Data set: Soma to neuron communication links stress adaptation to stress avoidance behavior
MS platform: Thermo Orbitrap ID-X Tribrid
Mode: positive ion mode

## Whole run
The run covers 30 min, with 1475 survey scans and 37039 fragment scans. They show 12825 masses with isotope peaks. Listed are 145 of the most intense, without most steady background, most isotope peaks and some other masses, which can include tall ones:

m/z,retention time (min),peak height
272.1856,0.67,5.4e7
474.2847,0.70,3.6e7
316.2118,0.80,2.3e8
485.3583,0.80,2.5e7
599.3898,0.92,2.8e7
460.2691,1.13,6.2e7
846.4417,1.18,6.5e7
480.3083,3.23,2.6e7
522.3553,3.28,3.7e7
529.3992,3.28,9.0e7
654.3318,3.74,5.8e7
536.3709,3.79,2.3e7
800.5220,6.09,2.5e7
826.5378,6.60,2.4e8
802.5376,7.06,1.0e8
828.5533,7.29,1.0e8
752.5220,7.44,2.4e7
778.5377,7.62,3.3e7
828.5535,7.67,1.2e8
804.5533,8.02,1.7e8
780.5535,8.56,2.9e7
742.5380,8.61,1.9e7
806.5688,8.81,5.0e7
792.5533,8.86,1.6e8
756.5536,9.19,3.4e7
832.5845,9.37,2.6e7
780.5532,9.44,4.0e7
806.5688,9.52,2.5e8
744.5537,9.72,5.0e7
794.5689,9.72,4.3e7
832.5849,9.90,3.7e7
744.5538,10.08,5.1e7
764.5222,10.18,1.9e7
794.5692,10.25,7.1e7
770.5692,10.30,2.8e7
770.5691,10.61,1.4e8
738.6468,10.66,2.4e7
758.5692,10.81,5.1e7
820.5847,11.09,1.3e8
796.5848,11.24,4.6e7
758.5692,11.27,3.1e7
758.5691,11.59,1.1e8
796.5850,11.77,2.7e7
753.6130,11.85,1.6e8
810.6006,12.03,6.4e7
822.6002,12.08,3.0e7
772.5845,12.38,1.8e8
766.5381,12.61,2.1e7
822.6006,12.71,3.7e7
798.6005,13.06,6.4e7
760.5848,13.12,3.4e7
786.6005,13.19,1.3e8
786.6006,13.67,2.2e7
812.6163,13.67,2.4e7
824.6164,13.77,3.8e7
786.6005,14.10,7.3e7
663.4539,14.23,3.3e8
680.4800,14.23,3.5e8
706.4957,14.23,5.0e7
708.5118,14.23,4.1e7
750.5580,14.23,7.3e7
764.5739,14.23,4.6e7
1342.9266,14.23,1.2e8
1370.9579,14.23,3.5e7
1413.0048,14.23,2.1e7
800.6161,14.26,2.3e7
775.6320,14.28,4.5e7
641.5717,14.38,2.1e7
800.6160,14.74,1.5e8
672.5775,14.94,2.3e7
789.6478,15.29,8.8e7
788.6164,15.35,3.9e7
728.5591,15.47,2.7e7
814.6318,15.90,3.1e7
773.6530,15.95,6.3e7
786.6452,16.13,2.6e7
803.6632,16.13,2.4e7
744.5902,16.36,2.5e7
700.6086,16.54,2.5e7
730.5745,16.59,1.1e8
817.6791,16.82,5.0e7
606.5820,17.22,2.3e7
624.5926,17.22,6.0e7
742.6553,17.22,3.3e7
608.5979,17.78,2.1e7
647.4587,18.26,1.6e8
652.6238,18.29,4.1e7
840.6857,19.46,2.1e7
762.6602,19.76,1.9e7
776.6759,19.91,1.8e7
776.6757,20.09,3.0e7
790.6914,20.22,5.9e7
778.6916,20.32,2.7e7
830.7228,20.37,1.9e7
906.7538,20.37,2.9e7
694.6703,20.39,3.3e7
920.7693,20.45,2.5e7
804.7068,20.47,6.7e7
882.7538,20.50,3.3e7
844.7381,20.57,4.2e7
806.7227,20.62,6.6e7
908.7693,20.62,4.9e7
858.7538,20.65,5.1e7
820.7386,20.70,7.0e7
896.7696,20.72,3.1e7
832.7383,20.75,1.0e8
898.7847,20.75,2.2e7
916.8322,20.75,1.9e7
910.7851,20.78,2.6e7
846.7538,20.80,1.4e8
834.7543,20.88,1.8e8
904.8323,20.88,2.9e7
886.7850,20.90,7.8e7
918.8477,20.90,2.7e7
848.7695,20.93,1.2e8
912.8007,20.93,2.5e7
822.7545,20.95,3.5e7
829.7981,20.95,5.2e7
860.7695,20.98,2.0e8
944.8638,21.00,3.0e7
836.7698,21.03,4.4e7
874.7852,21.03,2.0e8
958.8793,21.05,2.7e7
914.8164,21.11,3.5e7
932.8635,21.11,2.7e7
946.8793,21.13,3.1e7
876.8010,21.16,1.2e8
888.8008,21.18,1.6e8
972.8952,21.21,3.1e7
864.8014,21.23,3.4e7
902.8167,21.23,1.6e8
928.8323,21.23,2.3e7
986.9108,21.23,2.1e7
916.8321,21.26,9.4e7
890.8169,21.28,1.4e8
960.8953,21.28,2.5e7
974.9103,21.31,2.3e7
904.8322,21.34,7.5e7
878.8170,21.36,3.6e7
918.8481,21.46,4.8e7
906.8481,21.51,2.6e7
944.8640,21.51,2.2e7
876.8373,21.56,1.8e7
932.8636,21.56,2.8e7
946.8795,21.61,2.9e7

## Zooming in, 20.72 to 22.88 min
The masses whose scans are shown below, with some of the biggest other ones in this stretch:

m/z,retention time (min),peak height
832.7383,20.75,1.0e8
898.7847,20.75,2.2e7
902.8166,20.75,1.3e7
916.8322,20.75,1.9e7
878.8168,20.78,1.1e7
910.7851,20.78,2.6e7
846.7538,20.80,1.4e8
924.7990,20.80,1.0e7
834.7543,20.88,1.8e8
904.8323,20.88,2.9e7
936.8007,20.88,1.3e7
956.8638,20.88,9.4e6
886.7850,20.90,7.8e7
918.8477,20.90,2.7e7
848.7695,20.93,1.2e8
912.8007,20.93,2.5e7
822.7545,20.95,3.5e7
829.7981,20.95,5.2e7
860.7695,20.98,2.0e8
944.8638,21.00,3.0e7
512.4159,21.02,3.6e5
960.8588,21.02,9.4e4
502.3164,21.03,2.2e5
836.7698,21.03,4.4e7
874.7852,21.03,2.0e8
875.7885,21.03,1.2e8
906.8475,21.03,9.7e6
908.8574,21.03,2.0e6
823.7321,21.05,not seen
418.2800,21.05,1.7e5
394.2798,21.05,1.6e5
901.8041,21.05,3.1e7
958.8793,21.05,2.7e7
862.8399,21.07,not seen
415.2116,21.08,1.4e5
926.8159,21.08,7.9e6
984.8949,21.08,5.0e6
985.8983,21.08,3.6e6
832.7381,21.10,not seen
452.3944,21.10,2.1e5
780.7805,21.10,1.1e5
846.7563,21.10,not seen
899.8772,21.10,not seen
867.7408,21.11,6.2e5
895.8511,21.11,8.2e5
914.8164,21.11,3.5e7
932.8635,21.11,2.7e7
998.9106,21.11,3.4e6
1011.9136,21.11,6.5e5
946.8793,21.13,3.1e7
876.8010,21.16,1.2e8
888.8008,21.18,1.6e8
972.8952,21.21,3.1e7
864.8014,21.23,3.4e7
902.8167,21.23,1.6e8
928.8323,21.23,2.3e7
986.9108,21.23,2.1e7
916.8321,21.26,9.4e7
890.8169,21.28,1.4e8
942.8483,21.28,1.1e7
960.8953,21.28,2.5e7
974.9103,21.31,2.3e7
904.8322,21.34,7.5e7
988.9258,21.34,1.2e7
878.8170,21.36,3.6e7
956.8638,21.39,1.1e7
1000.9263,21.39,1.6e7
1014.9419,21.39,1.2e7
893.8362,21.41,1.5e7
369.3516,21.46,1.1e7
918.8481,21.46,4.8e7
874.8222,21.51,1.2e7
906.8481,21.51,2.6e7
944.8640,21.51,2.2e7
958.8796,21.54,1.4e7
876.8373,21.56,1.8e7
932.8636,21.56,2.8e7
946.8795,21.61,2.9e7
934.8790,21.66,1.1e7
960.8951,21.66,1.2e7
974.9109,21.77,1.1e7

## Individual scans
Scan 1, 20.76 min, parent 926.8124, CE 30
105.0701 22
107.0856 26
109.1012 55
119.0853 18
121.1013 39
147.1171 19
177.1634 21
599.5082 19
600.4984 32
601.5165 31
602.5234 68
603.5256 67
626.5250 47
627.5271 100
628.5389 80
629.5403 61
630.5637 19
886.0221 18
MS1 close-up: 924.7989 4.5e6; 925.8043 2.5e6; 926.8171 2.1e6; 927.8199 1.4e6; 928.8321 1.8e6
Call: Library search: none. Formula: undetermined. Fragments with one fitting formula: 121.1013 C9H13+, 119.0853 C9H11+, 109.1012 C8H13+, 107.0856 C8H11+, 105.0701 C8H9+.

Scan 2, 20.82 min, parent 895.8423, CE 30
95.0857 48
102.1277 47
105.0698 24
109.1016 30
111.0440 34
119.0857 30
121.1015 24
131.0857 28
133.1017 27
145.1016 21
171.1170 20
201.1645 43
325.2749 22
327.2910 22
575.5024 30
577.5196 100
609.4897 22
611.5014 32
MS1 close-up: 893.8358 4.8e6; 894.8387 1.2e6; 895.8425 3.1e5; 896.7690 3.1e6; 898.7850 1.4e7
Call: The ion is C55H111N2O6+. Another ion of the same compound would help confirm this.
Peak assignments: 327.2910: C23H37N+•; 325.2749: C23H35N+•; 171.1170: C13H15+; 145.1016: C11H13+; 133.1017: C10H13+; 131.0857: C10H11+; 121.1015: C9H13+; 119.0857: C9H11+; 111.0440: C6H7O2+; 109.1016: C8H13+; 105.0698: C8H9+; 102.1277: C6H16N+; 95.0857: C7H11+

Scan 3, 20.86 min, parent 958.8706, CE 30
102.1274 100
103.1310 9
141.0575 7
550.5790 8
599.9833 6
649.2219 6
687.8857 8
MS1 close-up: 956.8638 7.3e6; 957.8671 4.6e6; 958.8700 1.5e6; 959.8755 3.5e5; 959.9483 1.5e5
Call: Best ion formula, uncertain: C61H114NO6+. The selected precursor is its M+2 isotope peak.

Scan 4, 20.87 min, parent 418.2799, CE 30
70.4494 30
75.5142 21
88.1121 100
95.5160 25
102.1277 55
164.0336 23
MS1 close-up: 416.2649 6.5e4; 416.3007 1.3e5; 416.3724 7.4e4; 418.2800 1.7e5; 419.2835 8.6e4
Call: Best ion formula, uncertain: C21H40NO7+.
Peak assignments: 164.0336: C8H6NO3+; 102.1277: C6H16N+; 88.1121: C5H14N+

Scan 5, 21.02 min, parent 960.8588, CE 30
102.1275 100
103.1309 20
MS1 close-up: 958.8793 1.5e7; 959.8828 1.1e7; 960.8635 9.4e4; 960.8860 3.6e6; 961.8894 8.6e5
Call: Best ion formula, uncertain: C60H114NO7+. Another ion of the same compound would help confirm this. The spectrum may be mixed.
Peak assignments: 102.1275: C6H16N+

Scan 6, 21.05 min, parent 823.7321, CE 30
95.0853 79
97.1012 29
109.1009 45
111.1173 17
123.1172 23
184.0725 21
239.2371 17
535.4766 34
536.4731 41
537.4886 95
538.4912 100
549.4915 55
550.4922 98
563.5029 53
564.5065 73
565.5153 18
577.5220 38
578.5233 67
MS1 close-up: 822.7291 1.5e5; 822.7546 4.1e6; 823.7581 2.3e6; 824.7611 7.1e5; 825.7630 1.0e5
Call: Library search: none. Formula: undetermined. Fragments with one fitting formula: 109.1009 C8H13+, 97.1012 C7H13+, 95.0853 C7H11+.

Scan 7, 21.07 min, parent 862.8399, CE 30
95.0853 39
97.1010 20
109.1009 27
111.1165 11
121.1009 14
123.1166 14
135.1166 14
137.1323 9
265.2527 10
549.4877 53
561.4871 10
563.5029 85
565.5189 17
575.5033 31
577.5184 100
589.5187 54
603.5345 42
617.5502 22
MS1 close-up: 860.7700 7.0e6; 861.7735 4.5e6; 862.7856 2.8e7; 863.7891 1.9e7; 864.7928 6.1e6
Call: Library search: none. Formula: undetermined. Fragments with one fitting formula: 137.1323 C10H17+, 135.1166 C10H15+, 123.1166 C9H15+, 121.1009 C9H13+, 111.1165 C8H15+, 109.1009 C8H13+, 97.1010 C7H13+, 95.0853 C7H11+.

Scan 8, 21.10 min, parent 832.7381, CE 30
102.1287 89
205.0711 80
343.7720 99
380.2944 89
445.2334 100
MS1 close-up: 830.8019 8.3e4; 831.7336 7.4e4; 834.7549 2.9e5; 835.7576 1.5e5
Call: Best ion formula, uncertain: C52H98NO6+. This scan alone may not settle the call.

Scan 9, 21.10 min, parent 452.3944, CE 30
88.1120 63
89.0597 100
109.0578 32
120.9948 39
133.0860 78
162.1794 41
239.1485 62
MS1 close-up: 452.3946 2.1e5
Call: Best ion formula, uncertain: C24H54NO6+. Class: Organooxygen compounds.
Peak assignments: 239.1485: C10H23O6+

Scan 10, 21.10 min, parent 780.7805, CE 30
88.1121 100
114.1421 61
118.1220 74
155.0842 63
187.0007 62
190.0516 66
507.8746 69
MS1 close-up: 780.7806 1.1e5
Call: Best ion formula, uncertain: C50H102NO4+.

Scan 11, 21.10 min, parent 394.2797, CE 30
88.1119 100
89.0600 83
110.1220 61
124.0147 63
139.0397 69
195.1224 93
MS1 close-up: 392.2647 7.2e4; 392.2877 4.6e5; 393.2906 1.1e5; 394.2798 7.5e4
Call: Best ion formula, uncertain: C19H40NO7+.
Peak assignments: 195.1224: C8H19O5+; 139.0397: C7H7O3+; 124.0147: C6H4O3+•; 89.0600: C4H9O2+; 88.1119: C5H14N+

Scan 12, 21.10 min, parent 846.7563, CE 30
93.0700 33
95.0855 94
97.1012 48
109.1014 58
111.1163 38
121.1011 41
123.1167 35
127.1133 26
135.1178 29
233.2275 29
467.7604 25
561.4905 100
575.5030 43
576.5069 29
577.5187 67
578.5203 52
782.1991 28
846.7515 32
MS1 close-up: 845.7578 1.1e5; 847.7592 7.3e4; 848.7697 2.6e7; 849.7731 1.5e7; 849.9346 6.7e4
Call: The ion is C53H100NO6+. Class: Glycerolipids. This scan alone may not settle the call.
Peak assignments: 846.7515: C53H100NO6+ (precursor); 577.5187: C37H69O4+; 575.5030: C37H67O4+; 123.1167: C9H15+; 121.1011: C9H13+; 111.1163: C8H15+; 109.1014: C8H13+; 97.1012: C7H13+; 95.0855: C7H11+; 93.0700: C7H9+

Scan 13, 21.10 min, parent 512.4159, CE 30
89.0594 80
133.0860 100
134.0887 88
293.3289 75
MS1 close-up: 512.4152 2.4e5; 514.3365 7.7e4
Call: C26H58NO8+; most likely C26H54O8 as [M+NH4]+. No structure assigned.
Peak assignments: 133.0860: C6H13O3+; 89.0594: C4H9O2+
Structure candidates for C26H54O8 [M+NH4]+, most likely first: Dodecylheptaglycol, CCCCCCCCCCCCOCCOCCOCCOCCOCCOCCOCCO: 29%; CCCCCCOCCOCCOCCOCCOCCOCCOCCOCCCCCC: 10%; CCCCCCCOCCOCCOCCOCCOCCOCCOCCOCCCCC: 7%; something else: 54%

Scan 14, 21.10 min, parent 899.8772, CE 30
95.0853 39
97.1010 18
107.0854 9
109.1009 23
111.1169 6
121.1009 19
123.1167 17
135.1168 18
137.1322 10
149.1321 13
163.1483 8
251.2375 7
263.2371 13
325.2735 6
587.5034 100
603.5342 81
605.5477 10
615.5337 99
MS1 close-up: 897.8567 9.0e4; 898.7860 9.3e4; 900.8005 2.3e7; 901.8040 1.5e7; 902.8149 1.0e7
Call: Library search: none. Formula: undetermined. Fragments with one fitting formula: 163.1483 C12H19+, 149.1321 C11H17+, 137.1322 C10H17+, 135.1168 C10H15+, 123.1167 C9H15+, 121.1009 C9H13+, 111.1169 C8H15+, 109.1009 C8H13+, 107.0854 C8H11+, 97.1010 C7H13+, 95.0853 C7H11+.

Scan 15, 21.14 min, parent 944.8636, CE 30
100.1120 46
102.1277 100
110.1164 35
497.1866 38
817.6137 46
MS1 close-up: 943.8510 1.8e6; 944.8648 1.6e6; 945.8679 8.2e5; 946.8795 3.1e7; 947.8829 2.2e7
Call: Best ion formula, uncertain: C60H114NO6+.

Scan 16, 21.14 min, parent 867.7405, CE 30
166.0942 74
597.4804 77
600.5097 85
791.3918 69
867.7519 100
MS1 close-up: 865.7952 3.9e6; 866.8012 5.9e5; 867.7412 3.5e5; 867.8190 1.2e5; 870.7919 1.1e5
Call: Best ion formula, uncertain: C54H100NaO6+. This scan alone may not settle the call.

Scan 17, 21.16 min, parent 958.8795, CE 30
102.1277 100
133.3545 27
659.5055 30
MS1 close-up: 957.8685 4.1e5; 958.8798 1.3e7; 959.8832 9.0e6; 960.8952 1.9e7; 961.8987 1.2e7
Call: The ion is C61H116NO6+. This scan alone may not settle the call.

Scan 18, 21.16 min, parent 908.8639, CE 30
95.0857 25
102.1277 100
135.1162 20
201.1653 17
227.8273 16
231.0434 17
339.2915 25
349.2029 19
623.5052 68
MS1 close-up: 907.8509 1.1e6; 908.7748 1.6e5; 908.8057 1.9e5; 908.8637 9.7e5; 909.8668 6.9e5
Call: Best ion formula, uncertain: C57H114NO6+.
Peak assignments: 339.2915: C24H37N+•; 135.1162: C10H15+; 95.0857: C7H11+

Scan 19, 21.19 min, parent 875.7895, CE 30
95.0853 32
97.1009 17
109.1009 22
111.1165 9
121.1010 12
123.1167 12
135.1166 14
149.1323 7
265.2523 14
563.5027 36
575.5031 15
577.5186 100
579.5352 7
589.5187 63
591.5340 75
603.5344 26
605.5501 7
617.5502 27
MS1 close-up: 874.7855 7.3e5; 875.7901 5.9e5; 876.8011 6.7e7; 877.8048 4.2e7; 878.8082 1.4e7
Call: Best ion formula, uncertain: C55H104NO6+.

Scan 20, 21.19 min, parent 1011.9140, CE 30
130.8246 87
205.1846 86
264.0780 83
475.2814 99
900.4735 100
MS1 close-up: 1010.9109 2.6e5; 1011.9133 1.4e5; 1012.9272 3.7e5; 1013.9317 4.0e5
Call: Best ion formula, uncertain: C65H120NO6+. The selected precursor is its M+1 isotope peak.

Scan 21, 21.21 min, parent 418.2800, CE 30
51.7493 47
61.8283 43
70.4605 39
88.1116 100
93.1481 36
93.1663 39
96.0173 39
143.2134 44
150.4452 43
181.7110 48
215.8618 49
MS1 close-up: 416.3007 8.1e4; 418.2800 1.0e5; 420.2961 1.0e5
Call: Best ion formula, uncertain: C21H40NO7+. Another ion of the same compound would help confirm this. Much of the strong signal is not assigned to this ion.

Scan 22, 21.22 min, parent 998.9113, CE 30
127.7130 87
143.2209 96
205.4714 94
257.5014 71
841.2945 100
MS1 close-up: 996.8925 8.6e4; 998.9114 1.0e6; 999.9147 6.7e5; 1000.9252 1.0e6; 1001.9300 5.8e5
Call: Best ion formula, uncertain: C64H120NO6+. This scan alone may not settle the call. Much of the strong signal is not assigned to this ion.

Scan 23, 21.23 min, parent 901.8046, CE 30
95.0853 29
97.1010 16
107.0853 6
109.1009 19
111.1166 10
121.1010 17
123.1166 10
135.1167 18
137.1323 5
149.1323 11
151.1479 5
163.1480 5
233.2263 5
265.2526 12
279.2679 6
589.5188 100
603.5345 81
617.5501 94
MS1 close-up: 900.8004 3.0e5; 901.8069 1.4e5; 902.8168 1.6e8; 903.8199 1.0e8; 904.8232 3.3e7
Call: Best ion formula, uncertain: C57H106NO6+. The spectrum may be mixed.

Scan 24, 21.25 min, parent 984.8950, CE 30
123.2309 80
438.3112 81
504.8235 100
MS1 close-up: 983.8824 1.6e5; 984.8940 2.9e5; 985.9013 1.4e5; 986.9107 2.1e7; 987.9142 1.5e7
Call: Best ion formula, uncertain: C63H118NO6+. This scan alone may not settle the call. Much of the strong signal is not assigned to this ion.

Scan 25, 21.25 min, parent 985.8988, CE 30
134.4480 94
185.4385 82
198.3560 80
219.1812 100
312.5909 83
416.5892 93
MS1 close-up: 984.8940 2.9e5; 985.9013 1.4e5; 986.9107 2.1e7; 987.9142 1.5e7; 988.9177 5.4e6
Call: Best ion formula, uncertain: C63H118NO6+. The selected precursor is its M+1 isotope peak.

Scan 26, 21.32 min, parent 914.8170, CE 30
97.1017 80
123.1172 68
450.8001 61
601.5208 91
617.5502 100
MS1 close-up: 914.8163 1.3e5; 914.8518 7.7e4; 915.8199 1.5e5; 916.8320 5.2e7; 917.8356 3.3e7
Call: Best ion formula, uncertain: C58H108NO6+.
Peak assignments: 617.5502: C40H73O4+; 123.1172: C9H15+; 97.1017: C7H13+

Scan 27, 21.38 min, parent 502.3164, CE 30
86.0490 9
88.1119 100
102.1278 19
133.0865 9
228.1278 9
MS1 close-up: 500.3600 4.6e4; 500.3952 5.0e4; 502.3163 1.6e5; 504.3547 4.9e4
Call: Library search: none. Formula: undetermined. Fragments with one fitting formula: 102.1278 C6H16N+, 88.1119 C5H14N+.

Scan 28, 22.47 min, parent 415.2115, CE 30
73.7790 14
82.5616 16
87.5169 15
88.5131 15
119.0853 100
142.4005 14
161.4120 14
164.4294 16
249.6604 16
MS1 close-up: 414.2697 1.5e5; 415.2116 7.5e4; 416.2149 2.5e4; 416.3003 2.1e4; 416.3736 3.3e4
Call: Best ion formula, uncertain: C24H31O6+. This scan alone may not settle the call. Much of the strong signal is not assigned to this ion.

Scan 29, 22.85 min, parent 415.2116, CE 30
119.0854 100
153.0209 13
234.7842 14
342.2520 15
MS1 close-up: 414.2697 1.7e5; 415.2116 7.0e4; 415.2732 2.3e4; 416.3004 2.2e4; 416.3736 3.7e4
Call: Best ion formula, uncertain: C24H31O6+.
Peak assignments: 119.0854: C9H11+
Structure candidates, most likely first: Schizandrin, COc1cc2c(c(OC)c1OC)-c1c(cc(OC)c(OC)c1OC)CC(C)(O)C(C)C2 as [M+H-H2O]+: 26%; CCc1ccc(C2OC3COC(c4ccc(CC)cc4)OC3C(C(O)CO)O2)cc1 as [M+H]+: 4%; something else: 70%

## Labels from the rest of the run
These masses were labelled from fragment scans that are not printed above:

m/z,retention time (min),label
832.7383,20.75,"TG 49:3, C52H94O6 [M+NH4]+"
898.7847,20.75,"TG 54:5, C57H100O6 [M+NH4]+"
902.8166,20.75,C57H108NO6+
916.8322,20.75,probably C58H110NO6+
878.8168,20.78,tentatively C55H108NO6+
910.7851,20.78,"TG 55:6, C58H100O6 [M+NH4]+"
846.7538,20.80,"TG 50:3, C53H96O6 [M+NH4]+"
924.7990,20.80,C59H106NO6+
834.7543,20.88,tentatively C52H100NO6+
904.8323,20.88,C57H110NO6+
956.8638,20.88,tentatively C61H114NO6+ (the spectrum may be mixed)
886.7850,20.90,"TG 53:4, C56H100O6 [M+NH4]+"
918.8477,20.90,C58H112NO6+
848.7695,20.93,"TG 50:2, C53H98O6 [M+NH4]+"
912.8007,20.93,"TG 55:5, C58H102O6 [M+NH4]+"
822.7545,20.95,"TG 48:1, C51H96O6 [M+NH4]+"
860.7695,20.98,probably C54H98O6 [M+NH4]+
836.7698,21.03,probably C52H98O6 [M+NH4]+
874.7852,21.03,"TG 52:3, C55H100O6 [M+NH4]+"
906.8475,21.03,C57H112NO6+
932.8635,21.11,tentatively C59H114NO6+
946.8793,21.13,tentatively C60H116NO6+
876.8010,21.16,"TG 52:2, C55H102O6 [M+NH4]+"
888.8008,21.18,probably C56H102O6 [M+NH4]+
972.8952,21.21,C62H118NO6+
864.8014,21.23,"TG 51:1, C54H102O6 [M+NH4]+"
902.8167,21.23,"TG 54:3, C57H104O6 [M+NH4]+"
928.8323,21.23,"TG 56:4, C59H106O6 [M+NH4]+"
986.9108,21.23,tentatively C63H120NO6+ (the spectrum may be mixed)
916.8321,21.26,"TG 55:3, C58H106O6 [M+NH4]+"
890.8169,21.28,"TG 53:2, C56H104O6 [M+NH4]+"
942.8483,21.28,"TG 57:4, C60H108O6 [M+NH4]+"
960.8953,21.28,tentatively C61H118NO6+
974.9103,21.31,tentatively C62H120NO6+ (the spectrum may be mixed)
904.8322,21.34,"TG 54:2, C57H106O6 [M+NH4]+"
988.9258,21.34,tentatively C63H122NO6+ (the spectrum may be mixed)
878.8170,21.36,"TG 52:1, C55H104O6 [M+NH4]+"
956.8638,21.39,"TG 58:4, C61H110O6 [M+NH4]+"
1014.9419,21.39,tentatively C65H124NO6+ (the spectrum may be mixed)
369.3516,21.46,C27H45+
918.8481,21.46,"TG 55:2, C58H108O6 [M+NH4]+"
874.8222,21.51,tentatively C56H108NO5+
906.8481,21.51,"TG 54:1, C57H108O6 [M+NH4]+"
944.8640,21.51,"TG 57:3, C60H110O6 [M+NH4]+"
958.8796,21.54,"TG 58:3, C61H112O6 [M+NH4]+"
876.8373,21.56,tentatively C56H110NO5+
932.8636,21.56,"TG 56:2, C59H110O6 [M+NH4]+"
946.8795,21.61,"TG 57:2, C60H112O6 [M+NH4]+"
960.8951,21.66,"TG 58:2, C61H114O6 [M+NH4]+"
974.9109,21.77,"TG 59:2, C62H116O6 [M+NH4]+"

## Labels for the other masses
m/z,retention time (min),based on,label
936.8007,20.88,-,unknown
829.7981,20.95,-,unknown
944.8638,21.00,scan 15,tentatively C60H114NO6+
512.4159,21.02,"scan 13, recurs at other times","probably C26H54O8 [M+NH4]+ (perhaps background, or a peak's tail)"
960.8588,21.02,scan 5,tentatively C60H114NO7+ (the spectrum may be mixed)
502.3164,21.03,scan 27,unknown
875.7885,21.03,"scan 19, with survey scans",probably an isotope peak of 874.7852
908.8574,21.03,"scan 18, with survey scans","probably an isotope peak of 906.8475, and not the ion that its scan alone suggests"
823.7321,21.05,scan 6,unknown
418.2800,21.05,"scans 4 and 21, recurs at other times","tentatively C21H40NO7+ (perhaps background, or a peak's tail)"
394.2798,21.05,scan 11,tentatively C19H40NO7+
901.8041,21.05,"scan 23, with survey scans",probably an isotope peak of 900.8006
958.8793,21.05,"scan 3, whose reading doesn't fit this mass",unknown
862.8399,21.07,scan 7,unknown
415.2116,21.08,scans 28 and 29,tentatively C24H31O6+ (the spectrum may be mixed)
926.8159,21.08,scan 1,unknown
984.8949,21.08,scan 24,tentatively C63H118NO6+ (the spectrum may be mixed)
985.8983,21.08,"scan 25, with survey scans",probably an isotope peak of 984.8949
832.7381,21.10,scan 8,"tentatively C52H98NO6+ (not in the survey scan, so doubtful)"
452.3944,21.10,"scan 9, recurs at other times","tentatively C24H54NO6+ (perhaps background, or a peak's tail)"
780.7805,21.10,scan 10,tentatively C50H102NO4+
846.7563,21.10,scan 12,"probably C53H100NO6+ (not in the survey scan, so doubtful)"
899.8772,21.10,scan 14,unknown
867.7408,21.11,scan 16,tentatively C54H100NaO6+
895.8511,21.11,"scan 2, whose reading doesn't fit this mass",unknown
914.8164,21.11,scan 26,tentatively C58H108NO6+
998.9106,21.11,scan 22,tentatively C64H120NO6+ (the spectrum may be mixed)
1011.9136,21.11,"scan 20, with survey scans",probably an isotope peak of 1010.9106
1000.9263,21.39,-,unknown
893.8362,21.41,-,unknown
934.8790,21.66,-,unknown